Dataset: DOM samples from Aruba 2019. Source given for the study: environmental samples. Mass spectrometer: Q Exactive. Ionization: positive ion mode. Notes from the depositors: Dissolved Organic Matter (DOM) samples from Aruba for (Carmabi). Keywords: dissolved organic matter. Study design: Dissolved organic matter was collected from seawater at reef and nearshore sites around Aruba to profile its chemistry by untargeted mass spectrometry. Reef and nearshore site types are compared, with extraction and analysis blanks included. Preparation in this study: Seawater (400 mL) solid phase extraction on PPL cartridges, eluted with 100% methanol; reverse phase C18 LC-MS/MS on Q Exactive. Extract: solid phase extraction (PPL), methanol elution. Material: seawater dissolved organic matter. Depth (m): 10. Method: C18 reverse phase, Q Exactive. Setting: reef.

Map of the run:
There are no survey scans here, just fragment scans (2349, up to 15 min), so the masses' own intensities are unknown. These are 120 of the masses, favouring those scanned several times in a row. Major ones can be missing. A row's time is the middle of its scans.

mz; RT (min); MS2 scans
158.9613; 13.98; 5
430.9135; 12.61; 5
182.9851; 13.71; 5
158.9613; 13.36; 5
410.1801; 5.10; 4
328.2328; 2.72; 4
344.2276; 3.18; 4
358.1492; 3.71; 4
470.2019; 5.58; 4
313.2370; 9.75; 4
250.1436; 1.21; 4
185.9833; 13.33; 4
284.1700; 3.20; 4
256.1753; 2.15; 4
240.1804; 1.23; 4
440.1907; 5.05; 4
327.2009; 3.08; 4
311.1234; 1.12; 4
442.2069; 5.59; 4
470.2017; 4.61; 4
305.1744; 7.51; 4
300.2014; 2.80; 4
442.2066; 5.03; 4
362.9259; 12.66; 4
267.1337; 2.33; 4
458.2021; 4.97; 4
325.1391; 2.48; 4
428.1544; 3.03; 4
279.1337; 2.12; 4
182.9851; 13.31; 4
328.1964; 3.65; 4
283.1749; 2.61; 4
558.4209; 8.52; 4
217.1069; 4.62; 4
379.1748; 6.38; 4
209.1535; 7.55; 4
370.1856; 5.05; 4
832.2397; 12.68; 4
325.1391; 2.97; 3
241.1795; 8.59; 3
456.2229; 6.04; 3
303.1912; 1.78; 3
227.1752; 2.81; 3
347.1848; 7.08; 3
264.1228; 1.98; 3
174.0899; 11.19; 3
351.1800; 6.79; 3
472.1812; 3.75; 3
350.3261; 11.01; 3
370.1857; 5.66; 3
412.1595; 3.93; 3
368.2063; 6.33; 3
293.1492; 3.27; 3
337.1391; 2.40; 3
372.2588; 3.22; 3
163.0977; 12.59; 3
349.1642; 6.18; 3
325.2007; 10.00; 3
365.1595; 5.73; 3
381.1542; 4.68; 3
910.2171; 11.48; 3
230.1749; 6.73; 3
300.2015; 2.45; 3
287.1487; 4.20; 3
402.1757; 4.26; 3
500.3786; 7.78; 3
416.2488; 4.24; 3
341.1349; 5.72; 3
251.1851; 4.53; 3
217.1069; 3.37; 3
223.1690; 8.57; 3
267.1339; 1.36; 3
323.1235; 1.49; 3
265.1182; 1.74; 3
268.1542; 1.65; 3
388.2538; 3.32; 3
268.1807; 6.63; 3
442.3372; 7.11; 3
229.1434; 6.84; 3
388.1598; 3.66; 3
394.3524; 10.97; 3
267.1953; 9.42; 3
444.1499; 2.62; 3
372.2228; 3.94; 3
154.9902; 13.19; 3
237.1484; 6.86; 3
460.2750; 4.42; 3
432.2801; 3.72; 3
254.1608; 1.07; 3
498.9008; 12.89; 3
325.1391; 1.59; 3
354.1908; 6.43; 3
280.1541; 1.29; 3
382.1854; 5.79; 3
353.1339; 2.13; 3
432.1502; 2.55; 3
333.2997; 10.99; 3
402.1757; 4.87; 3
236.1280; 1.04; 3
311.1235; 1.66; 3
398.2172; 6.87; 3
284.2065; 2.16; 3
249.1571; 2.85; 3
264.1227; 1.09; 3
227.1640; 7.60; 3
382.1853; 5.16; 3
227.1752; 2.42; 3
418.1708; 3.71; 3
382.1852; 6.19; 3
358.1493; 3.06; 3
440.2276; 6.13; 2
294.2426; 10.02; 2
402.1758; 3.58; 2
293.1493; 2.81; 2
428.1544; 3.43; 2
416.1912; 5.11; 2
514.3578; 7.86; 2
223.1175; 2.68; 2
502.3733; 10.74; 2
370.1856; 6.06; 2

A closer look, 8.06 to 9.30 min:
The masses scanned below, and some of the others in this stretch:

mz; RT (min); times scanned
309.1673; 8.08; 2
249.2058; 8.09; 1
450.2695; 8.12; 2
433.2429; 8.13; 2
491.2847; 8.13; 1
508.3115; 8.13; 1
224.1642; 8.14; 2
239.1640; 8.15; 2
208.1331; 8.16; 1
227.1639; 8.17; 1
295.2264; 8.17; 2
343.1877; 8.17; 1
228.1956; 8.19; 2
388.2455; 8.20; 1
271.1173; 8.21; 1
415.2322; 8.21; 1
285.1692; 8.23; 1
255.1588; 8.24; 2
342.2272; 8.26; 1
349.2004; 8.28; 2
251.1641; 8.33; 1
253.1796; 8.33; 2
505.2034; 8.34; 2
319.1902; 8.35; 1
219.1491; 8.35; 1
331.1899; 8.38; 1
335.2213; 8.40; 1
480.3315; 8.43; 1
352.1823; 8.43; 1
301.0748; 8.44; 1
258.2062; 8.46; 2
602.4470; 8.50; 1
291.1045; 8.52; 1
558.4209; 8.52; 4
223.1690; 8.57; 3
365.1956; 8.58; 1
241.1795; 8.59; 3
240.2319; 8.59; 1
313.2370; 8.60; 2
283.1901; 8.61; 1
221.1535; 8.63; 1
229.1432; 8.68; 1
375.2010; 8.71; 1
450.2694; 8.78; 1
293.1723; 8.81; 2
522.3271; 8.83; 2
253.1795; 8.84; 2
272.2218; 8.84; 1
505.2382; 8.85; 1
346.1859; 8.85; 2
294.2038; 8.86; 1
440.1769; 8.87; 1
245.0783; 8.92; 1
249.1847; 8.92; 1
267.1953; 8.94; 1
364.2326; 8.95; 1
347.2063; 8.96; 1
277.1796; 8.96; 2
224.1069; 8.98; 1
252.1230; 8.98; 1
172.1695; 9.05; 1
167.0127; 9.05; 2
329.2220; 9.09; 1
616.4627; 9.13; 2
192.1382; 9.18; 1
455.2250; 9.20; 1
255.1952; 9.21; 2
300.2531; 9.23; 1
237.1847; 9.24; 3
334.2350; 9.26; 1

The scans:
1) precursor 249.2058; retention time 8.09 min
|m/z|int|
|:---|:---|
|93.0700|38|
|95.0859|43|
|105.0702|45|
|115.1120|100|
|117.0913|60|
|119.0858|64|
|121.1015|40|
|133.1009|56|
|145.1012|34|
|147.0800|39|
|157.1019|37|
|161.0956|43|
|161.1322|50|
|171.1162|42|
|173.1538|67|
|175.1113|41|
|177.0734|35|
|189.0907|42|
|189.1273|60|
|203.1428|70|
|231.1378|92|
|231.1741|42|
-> Best ion formula, uncertain: C13H29O4+. A better scan would help confirm this.

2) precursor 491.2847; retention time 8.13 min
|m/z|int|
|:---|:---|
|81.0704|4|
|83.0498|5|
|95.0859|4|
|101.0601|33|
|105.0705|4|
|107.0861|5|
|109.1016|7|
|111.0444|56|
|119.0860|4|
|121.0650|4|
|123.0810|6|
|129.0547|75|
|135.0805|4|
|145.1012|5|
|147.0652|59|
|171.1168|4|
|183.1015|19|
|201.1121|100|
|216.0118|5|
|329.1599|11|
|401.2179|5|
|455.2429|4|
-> Likely O=C(CCCCC(=O)OCCCCOC(=O)CCCCC(=O)OCCCCO)OCCCCO (C24H42O10, [M+H]+). Confidence 0.70.
Annotated peaks:
81.0704 C6H9+
83.0498 C5H7O+
95.0859 C7H11+
101.0601 C5H9O2+
105.0705 C8H9+
107.0861 C8H11+
109.1016 C8H13+
111.0444 C6H7O2+
119.0860 C9H11+
121.0650 C8H9O+
123.0810 C8H11O+
129.0547 C6H9O3+
145.1012 C11H13+
147.0652 C6H11O4+
183.1015 C10H15O3+
201.1121 C10H17O4+
329.1599 C16H25O7+ (loss of C8H18O3)
401.2179 C20H33O8+ (loss of C4H10O2)
Chance of each structure for C24H42O10 [M+H]+:
O=C(CCCCC(=O)OCCCCOC(=O)CCCCC(=O)OCCCCO)OCCCCO, p=0.70
none of these, p=0.30

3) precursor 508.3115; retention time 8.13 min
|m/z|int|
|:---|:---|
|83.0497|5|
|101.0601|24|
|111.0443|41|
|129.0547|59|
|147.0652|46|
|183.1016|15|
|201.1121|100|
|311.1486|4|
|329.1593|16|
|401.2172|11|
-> Appears at about the same time as scan 2, and together they fit one molecule, C24H42O10, as [M+H]+ there and [M+NH4]+ here. Likely O=C(CCCCC(=O)OCCCCOC(=O)CCCCC(=O)OCCCCO)OCCCCO (C24H42O10, [M+NH4]+). Confidence 0.78.
Annotated peaks:
83.0497 C5H7O+
101.0601 C5H9O2+
111.0443 C6H7O2+
129.0547 C6H9O3+
147.0652 C6H11O4+
183.1016 C10H15O3+
201.1121 C10H17O4+
Chance of each structure for C24H42O10 [M+NH4]+:
O=C(CCCCC(=O)OCCCCOC(=O)CCCCC(=O)OCCCCO)OCCCCO, p=0.78
none of these, p=0.22

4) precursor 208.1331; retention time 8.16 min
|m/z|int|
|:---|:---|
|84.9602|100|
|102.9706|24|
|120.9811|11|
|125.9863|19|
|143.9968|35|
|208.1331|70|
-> Best ion formula, uncertain: C12H18NO2+. Some main peaks are unassigned, so the spectrum may be mixed.

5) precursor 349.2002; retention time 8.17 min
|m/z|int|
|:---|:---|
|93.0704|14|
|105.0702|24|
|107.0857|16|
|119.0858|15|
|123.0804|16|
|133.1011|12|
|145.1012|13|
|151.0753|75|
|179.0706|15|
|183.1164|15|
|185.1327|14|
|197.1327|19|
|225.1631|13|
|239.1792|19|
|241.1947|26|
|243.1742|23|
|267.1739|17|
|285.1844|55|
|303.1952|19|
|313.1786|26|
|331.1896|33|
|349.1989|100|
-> Neutral losses: H2O to 331.1896, CH2O2 to 303.1952, CH2O2 + H2O to 285.1844. Low-mass fragments fit 145.1012 C11H13+, 133.1011 C10H13+, 123.0804 C8H11O+, 119.0858 C9H11+, 107.0857 C8H11+, 105.0702 C8H9+, 93.0704 C7H9+.

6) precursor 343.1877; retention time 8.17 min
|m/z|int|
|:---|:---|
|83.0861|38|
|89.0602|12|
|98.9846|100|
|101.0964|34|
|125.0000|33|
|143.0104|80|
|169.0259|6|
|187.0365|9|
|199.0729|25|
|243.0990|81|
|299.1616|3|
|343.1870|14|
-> Tentatively bis(2-butoxyethyl) 2-hydroxyethyl phosphate, CCCCOCCOP(=O)(OCCO)OCCOCCCC (C14H31O7P, [M+H]+). Confidence 0.63.
Annotated peaks:
83.0861 C6H11+
89.0602 C4H9O2+
98.9846 H4O4P+
101.0964 C6H13O+
125.0000 C2H6O4P+
143.0104 C2H8O5P+
169.0259 C4H10O5P+ (loss of C10H22O2)
187.0365 C4H12O6P+ (loss of C10H20O)
199.0729 C6H16O5P+ (loss of C8H16O2)
243.0990 C8H20O6P+ (loss of C6H12O)
343.1870 precursor
Chance of each structure for C14H31O7P [M+H]+:
bis(2-butoxyethyl) 2-hydroxyethyl phosphate, CCCCOCCOP(=O)(OCCO)OCCOCCCC, p=0.63
CCCCOCCOCCOP(=O)(O)OCCOCCCC (in silico), p=0.05
none of these, p=0.32

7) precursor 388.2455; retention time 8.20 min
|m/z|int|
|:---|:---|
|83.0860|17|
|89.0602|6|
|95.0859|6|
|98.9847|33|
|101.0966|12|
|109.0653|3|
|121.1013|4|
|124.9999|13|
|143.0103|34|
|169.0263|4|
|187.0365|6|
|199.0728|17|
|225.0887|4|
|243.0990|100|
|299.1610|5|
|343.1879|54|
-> Likely formula C16H35O7P ([M+NH4]+, ion C16H39NO7P+). Confidence 0.82. Class: Organic phosphoric acids and derivatives.
Annotated peaks:
83.0860 C6H11+
89.0602 C4H9O2+
95.0859 C7H11+
98.9847 H4O4P+
101.0966 C6H13O+
121.1013 C9H13+
124.9999 C2H6O4P+
143.0103 C2H8O5P+
169.0263 C4H10O5P+
187.0365 C4H12O6P+
199.0728 C6H16O5P+ (loss of C10H23NO2)
243.0990 C8H20O6P+ (loss of C8H19NO)
343.1879 C14H32O7P+ (loss of C2H7N)
Chance of each structure for C16H35O7P [M+NH4]+:
CCCCOCCOP(=O)(OCCOCC)OCCOCCCC (in silico), p=0.10
none of these, p=0.90

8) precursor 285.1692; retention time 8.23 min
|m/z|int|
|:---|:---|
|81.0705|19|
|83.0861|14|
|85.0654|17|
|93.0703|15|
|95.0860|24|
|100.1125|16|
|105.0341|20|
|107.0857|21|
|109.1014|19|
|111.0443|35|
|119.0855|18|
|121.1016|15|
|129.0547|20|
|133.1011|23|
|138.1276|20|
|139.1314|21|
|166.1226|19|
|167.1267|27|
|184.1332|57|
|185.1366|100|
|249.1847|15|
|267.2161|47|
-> Likely formula C15H24O5 ([M+H]+, ion C15H25O5+). A better scan would help confirm this. Confidence 0.85.
Annotated peaks:
81.0705 C6H9+
83.0861 C6H11+
85.0654 C5H9O+
93.0703 C7H9+ (loss of C8H16O5)
95.0860 C7H11+ (loss of C8H14O5)
105.0341 C7H5O+
107.0857 C8H11+ (loss of C7H14O5)
109.1014 C8H13+ (loss of C7H12O5)
111.0443 C6H7O2+ (loss of C9H18O3)
119.0855 C9H11+ (loss of C6H14O5)
121.1016 C9H13+ (loss of C6H12O5)
129.0547 C6H9O3+ (loss of C9H16O2)
133.1011 C10H13+ (loss of C5H12O5)
Chance of each structure for C15H24O5 [M+H]+:
Dihydroartemisinin, CC1CCC2C(C)C(O)OC3OC4(C)CCC1C32OO4, p=0.12
CC(C)(C)C1(O)CC2OCCC23COC2OCC(O)C231, p=0.03
none of these, p=0.85

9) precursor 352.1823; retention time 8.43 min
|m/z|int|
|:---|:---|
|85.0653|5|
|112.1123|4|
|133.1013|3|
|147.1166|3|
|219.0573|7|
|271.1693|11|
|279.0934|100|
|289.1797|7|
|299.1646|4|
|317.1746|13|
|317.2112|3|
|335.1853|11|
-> Candidate ion formulas, none certain: C23H27ClN+, score 0.18.

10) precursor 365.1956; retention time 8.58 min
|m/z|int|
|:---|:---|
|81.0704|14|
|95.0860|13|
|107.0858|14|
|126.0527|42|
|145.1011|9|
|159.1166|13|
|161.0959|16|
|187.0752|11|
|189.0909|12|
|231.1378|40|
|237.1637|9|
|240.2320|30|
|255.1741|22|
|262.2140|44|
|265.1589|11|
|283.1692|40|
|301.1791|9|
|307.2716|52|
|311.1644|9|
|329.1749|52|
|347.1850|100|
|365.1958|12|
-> Likely formula C20H28O6 ([M+H]+, ion C20H29O6+). Confidence 0.84.
Annotated peaks:
81.0704 C6H9+
95.0860 C7H11+
107.0858 C8H11+
145.1011 C11H13+
159.1166 C12H15+
161.0959 C11H13O+
187.0752 C12H11O2+ (loss of C8H18O4)
189.0909 C12H13O2+ (loss of C8H16O4)
231.1378 C15H19O2+ (loss of C5H10O4)
237.1637 C18H21+
255.1741 C18H23O+ (loss of C2H6O5)
265.1589 C19H21O+
283.1692 C19H23O2+
311.1644 C20H23O3+ (loss of 3 H2O)
329.1749 C20H25O4+ (loss of 2 H2O)
347.1850 C20H27O5+ (loss of H2O)
365.1958 precursor

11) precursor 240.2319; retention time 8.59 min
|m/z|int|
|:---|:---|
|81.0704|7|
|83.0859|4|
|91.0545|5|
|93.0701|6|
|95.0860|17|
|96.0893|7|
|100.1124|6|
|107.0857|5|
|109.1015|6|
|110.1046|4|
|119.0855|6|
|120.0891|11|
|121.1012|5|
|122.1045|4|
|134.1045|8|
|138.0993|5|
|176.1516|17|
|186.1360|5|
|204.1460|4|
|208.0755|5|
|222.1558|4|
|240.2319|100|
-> Best ion formula, uncertain: C15H30NO+.

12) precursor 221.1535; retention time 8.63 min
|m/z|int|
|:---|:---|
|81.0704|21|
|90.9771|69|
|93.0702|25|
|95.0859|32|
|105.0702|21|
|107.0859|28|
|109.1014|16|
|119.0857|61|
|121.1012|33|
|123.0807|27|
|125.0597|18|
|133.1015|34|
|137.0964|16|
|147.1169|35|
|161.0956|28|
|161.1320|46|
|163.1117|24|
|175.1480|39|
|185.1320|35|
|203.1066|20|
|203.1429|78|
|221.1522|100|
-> Neutral losses: H2O to 203.1429, 2 H2O to 185.1320, CH2O2 to 175.1480, C2H4O2 to 161.1320. Low-mass fragments fit 163.1117 C11H15O+, 147.1169 C11H15+, 137.0964 C9H13O+, 133.1015 C10H13+, 125.0597 C7H9O2+, 123.0807 C8H11O+, 121.1012 C9H13+, 119.0857 C9H11+, 109.1014 C8H13+, 107.0859 C8H11+, 105.0702 C8H9+, 95.0859 C7H11+, 93.0702 C7H9+, 81.0704 C6H9+.

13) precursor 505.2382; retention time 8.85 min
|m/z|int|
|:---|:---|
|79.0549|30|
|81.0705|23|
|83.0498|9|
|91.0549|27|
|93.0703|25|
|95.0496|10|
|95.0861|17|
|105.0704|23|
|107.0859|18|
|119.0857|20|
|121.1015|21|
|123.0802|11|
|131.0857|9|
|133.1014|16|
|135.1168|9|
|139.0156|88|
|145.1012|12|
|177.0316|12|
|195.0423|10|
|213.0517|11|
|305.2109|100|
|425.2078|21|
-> Low-mass fragments fit 145.1012 C11H13+, 135.1168 C10H15+, 133.1014 C10H13+, 131.0857 C10H11+, 123.0802 C8H11O+, 121.1015 C9H13+, 119.0857 C9H11+, 107.0859 C8H11+, 105.0704 C8H9+, 95.0861 C7H11+, 95.0496 C6H7O+, 93.0703 C7H9+.

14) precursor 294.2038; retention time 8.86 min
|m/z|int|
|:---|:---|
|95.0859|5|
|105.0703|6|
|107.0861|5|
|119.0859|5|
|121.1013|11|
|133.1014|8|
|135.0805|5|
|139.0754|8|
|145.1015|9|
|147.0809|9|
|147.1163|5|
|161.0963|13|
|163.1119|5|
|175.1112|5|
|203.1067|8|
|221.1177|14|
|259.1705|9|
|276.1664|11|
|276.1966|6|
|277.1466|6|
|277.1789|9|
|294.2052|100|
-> Likely formula C15H29NO3 ([M+Na]+, ion C15H29NNaO3+). Another ion of the same compound would help confirm this. Confidence 0.92.
Annotated peaks:
95.0859 C7H11+ (loss of C8H18NNaO3)
105.0703 C8H9+
107.0861 C8H11+
119.0859 C9H11+
121.1013 C9H13+
133.1014 C10H13+
135.0805 C9H11O+
139.0754 C8H11O2+
145.1015 C11H13+
147.0809 C10H11O+
147.1163 C11H15+
161.0963 C11H13O+
175.1112 C12H15O+
294.2052 precursor

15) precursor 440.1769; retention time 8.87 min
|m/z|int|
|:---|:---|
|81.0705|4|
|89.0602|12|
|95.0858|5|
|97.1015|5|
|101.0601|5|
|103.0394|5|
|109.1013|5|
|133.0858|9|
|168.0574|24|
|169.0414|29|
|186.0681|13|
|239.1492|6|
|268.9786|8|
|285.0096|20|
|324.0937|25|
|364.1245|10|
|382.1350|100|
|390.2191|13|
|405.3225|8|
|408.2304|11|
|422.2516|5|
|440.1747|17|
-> Low-mass fragments fit 133.0858 C6H13O3+, 103.0394 C4H7O3+, 97.1015 C7H13+, 95.0858 C7H11+, 89.0602 C4H9O2+.

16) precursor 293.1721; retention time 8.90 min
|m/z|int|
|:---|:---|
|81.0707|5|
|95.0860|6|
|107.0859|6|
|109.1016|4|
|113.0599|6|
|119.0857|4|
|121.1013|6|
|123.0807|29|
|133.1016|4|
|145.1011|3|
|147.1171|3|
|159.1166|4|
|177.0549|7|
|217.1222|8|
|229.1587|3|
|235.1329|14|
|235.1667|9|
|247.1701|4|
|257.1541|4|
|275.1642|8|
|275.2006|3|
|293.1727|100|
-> Likely formula C15H26O4 ([M+Na]+, ion C15H26NaO4+). Another ion of the same compound would help confirm this. Confidence 0.75.
Annotated peaks:
81.0707 C6H9+
95.0860 C7H11+ (loss of C8H15NaO4)
107.0859 C8H11+ (loss of C7H15NaO4)
109.1016 C8H13+ (loss of C7H13NaO4)
113.0599 C6H9O2+ (loss of C9H17NaO2)
119.0857 C9H11+
121.1013 C9H13+ (loss of C6H13NaO4)
123.0807 C8H11O+ (loss of C7H15NaO3)
133.1016 C10H13+
145.1011 C11H13+
147.1171 C11H15+
159.1166 C12H15+
235.1667 C13H24NaO2+ (loss of C2H2O2)
293.1727 precursor

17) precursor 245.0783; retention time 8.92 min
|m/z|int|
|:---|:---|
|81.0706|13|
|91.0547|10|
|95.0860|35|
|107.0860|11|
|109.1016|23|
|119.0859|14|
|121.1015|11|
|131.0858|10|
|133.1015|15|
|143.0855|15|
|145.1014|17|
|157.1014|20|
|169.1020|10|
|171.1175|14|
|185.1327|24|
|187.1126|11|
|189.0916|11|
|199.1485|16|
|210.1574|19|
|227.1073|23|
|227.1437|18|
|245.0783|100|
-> Likely formula C12H14O4 ([M+Na]+, ion C12H14NaO4+). Confidence 0.89.
Annotated peaks:
81.0706 C6H9+ (loss of C6H5NaO4)
91.0547 C7H7+ (loss of C5H7NaO4)
95.0860 C7H11+ (loss of C5H3NaO4)
107.0860 C8H11+ (loss of C4H3NaO4)
109.1016 C8H13+ (loss of C4HNaO4)
119.0859 C9H11+ (loss of C3H3NaO4)
121.1015 C9H13+ (loss of C3HNaO4)
131.0858 C10H11+ (loss of C2H3NaO4)
133.1015 C10H13+ (loss of C2HNaO4)
143.0855 C11H11+ (loss of CH3NaO4)
245.0783 precursor

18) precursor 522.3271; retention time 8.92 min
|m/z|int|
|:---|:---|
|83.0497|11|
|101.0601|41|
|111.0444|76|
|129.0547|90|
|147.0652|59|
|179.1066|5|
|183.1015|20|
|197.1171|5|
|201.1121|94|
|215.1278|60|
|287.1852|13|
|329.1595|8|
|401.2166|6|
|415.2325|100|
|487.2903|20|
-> Likely formula C25H44O10 ([M+NH4]+, ion C25H48NO10+). Confidence 0.96.
Annotated peaks:
83.0497 C5H7O+
101.0601 C5H9O2+
111.0444 C6H7O2+
129.0547 C6H9O3+
147.0652 C6H11O4+
179.1066 C11H15O2+
183.1015 C10H15O3+
197.1171 C11H17O3+
201.1121 C10H17O4+
215.1278 C11H19O4+
287.1852 C15H27O5+
487.2903 C25H43O9+ (loss of H2O + NH3)

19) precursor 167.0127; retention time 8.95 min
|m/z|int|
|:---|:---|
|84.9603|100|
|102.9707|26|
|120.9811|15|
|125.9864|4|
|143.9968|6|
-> Likely inorganic or metal-containing ion. Confidence 0.80.

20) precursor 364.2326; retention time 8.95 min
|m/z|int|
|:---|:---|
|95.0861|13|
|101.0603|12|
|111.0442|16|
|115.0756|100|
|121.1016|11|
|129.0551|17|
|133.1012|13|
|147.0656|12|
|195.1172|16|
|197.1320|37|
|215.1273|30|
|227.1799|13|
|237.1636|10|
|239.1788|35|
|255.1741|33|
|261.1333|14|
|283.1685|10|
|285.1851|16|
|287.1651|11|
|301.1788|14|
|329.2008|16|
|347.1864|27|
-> Best ion formula, uncertain: C17H34NO7+. Confidence 0.58.
Annotated peaks:
95.0861 C7H11+
101.0603 C5H9O2+
111.0442 C6H7O2+
115.0756 C6H11O2+
121.1016 C9H13+
129.0551 C6H9O3+
133.1012 C10H13+
147.0656 C6H11O4+
195.1172 C15H15+
197.1320 C15H17+
215.1273 C11H19O4+ (loss of C6H15NO3)
261.1333 C12H21O6+ (loss of C5H13NO)

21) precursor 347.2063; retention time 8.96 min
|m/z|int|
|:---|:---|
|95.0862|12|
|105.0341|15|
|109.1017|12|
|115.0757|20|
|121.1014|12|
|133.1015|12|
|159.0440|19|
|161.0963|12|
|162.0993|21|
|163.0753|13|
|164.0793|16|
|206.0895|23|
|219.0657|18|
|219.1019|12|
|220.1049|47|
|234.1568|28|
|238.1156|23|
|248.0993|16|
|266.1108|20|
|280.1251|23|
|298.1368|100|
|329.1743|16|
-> The ion is C17H31O7+. A better scan would help confirm this. Some main peaks are unassigned, so the spectrum may be mixed.

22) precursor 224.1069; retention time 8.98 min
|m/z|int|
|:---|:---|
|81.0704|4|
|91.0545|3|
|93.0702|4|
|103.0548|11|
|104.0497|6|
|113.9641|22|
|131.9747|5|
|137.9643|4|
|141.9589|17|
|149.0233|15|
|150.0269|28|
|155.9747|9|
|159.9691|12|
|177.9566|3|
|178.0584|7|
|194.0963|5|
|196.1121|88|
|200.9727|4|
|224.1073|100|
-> Likely formula C15H13NO ([M+H]+, ion C15H14NO+).

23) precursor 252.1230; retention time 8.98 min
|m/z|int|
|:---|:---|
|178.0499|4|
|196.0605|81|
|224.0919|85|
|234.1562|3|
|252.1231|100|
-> Likely CCOC(=O)c1cc(C(=O)OCC)c(C)nc1C (C13H17NO4, [M+H]+). Confidence 0.73.
Annotated peaks:
178.0499 C9H8NO3+ (loss of C4H10O)
196.0605 C9H10NO4+ (loss of C4H8)
224.0919 C11H14NO4+ (loss of C2H4)
252.1231 precursor
Chance of each structure for C13H17NO4 [M+H]+:
CCOC(=O)c1cc(C(=O)OCC)c(C)nc1C, p=0.73
diethyl 2-ethylpyridine-3,5-dicarboxylate, CCOC(=O)c1cnc(CC)c(C(=O)OCC)c1, p=0.08
none of these, p=0.19

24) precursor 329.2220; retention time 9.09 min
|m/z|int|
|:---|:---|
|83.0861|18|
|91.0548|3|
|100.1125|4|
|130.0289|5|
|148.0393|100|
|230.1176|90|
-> Likely formula C20H28N2O2 ([M+H]+, ion C20H29N2O2+). Confidence 0.88.
Annotated peaks:
83.0861 C6H11+
148.0393 C8H6NO2+ (loss of C12H23N)
230.1176 C14H16NO2+ (loss of C6H13N)
Chance of each structure for C20H28N2O2 [M+H]+:
1-N,2-N-dicyclohexylbenzene-1,2-dicarboxamide, O=C(NC1CCCCC1)c1ccccc1C(=O)NC1CCCCC1, p=0.28
CC(C)(C)C1COC(c2cccc(C3=NC(C(C)(C)C)CO3)c2)=N1, p=0.08
none of these, p=0.64

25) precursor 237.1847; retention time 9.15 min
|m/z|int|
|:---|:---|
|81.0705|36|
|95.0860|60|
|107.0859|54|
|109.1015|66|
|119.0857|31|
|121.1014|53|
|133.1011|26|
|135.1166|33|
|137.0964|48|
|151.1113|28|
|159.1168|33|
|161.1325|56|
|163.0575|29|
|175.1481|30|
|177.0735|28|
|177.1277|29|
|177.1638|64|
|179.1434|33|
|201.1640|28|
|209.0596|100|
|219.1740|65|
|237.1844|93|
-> Likely formula C15H24O2 ([M+H]+, ion C15H25O2+). Confidence 0.87.
Annotated peaks:
81.0705 C6H9+ (loss of C9H16O2)
95.0860 C7H11+ (loss of C8H14O2)
107.0859 C8H11+ (loss of C7H14O2)
109.1015 C8H13+ (loss of C7H12O2)
119.0857 C9H11+ (loss of C6H14O2)
121.1014 C9H13+ (loss of C6H12O2)
133.1011 C10H13+ (loss of C5H12O2)
135.1166 C10H15+ (loss of C5H10O2)
137.0964 C9H13O+ (loss of C6H12O)
151.1113 C10H15O+ (loss of C5H10O)
159.1168 C12H15+
161.1325 C12H17+ (loss of C3H8O2)
175.1481 C13H19+ (loss of C2H6O2)
177.1277 C12H17O+ (loss of C3H8O)
177.1638 C13H21+ (loss of C2H4O2)
179.1434 C12H19O+ (loss of C3H6O)
201.1640 C15H21+ (loss of 2 H2O)
219.1740 C15H23O+ (loss of H2O)
237.1844 precursor

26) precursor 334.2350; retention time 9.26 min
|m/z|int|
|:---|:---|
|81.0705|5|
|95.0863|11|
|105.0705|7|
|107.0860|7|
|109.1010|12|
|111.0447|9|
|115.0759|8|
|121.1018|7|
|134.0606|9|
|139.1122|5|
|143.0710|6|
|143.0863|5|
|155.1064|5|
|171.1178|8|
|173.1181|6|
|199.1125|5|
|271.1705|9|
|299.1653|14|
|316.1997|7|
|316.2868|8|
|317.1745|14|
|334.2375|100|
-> The ion is C18H33NNaO3+. Another ion of the same compound would help confirm this. Confidence 0.98.
Annotated peaks:
81.0705 C6H9+
95.0863 C7H11+
105.0705 C8H9+
107.0860 C8H11+
109.1010 C8H13+
111.0447 C6H7O2+
115.0759 C6H11O2+
121.1018 C9H13+
134.0606 C8H8NO+
139.1122 C9H15O+ (loss of C9H18NNaO2)
143.0710 C7H11O3+ (loss of C11H22NNa)
143.0863 C11H11+
155.1064 C9H15O2+ (loss of C9H18NNaO)
171.1178 C13H15+
173.1181 C9H17O3+ (loss of C9H16NNa)
334.2375 precursor

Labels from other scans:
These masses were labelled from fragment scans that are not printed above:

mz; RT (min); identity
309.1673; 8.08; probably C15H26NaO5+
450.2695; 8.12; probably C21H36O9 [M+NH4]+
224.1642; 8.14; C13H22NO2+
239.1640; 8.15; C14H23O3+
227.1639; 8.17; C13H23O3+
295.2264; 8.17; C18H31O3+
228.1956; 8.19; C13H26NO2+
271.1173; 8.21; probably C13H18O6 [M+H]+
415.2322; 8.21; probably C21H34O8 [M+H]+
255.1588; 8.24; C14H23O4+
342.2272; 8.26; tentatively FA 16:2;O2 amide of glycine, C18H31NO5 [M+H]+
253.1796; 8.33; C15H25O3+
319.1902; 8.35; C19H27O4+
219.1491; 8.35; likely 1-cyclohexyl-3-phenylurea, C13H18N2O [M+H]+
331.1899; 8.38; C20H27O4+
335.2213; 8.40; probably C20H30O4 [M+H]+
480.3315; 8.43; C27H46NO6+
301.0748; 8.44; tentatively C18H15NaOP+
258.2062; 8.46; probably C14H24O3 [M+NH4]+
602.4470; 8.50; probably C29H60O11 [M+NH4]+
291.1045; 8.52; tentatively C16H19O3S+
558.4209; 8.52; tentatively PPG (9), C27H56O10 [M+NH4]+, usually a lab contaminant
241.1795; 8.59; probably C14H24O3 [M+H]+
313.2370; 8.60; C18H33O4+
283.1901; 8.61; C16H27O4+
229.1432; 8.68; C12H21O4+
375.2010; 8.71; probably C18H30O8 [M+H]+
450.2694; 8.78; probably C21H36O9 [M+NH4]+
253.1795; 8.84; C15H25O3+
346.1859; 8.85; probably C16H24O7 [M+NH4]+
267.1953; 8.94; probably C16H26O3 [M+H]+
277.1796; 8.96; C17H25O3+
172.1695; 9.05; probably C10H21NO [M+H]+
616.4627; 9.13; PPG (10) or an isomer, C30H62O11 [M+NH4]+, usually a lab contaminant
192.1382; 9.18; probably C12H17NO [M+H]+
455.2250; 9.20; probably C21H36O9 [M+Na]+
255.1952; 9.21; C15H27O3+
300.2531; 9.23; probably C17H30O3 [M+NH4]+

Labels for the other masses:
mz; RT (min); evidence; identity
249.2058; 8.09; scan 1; tentatively C13H29O4+
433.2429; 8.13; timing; probably [M+H]+ of the molecule that gives 450.2695 (C21H36O9)
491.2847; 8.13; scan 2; likely O=C(CCCCC(=O)OCCCCOC(=O)CCCCC(=O)OCCCCO)OCCCCO, C24H42O10 [M+H]+, usually a lab contaminant
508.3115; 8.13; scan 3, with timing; probably [M+NH4]+ of the molecule that gives 491.2847 (C24H42O10), usually a lab contaminant
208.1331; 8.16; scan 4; tentatively C12H18NO2+ (the spectrum may be mixed)
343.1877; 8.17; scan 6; tentatively bis(2-butoxyethyl) 2-hydroxyethyl phosphate, C14H31O7P [M+H]+, usually a lab contaminant
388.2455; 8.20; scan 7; probably C16H35O7P [M+NH4]+
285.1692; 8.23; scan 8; probably C15H24O5 [M+H]+
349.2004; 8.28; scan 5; unknown
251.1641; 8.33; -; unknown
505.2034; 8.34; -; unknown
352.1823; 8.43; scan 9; unknown
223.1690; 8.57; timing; probably [M+H-H2O]+ of the molecule that gives 241.1795 (C14H24O3)
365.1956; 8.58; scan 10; probably C20H28O6 [M+H]+
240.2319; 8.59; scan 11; tentatively C15H30NO+
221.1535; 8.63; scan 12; unknown
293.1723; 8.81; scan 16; probably C15H26O4 [M+Na]+
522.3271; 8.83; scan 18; probably C25H44O10 [M+NH4]+
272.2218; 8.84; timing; probably [M+H]+ of the molecule that gives 294.2038 (C15H29NO3)
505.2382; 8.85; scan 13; unknown
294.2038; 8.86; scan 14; probably C15H29NO3 [M+Na]+
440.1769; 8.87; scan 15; unknown
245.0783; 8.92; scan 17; probably C12H14O4 [M+Na]+
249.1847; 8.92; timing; probably [M+H-H2O]+ of the molecule that gives 267.1953 (C16H26O3)
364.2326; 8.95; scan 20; tentatively C17H34NO7+
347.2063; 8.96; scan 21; probably C17H31O7+ (the spectrum may be mixed)
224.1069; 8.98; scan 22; probably C15H13NO [M+H]+
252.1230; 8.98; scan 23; likely CCOC(=O)c1cc(C(=O)OCC)c(C)nc1C, C13H17NO4 [M+H]+
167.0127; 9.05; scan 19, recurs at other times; probably an inorganic or metal-containing ion (perhaps background, or a peak's tail)
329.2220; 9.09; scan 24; probably C20H28N2O2 [M+H]+
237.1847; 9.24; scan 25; probably C15H24O2 [M+H]+
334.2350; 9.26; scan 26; probably C18H33NNaO3+

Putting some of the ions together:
- At 8.12 min, 2 masses probably come from one molecule, C21H36O9: 450.2695 [M+NH4]+ and 433.2429 [M+H]+.
- At 8.13 min, 2 masses probably come from one molecule, likely O=C(CCCCC(=O)OCCCCOC(=O)CCCCC(=O)OCCCCO)OCCCCO (C24H42O10), usually a lab contaminant: 491.2847 [M+H]+ and 508.3115 [M+NH4]+.
- At 8.59 min, 2 masses probably come from one molecule, C14H24O3: 241.1795 [M+H]+ and 223.1690 [M+H-H2O]+.
- At 8.86 min, 2 masses probably come from one molecule, C15H29NO3: 294.2038 [M+Na]+ and 272.2218 [M+H]+.
- At 8.94 min, 2 masses probably come from one molecule, C16H26O3: 267.1953 [M+H]+ and 249.1847 [M+H-H2O]+.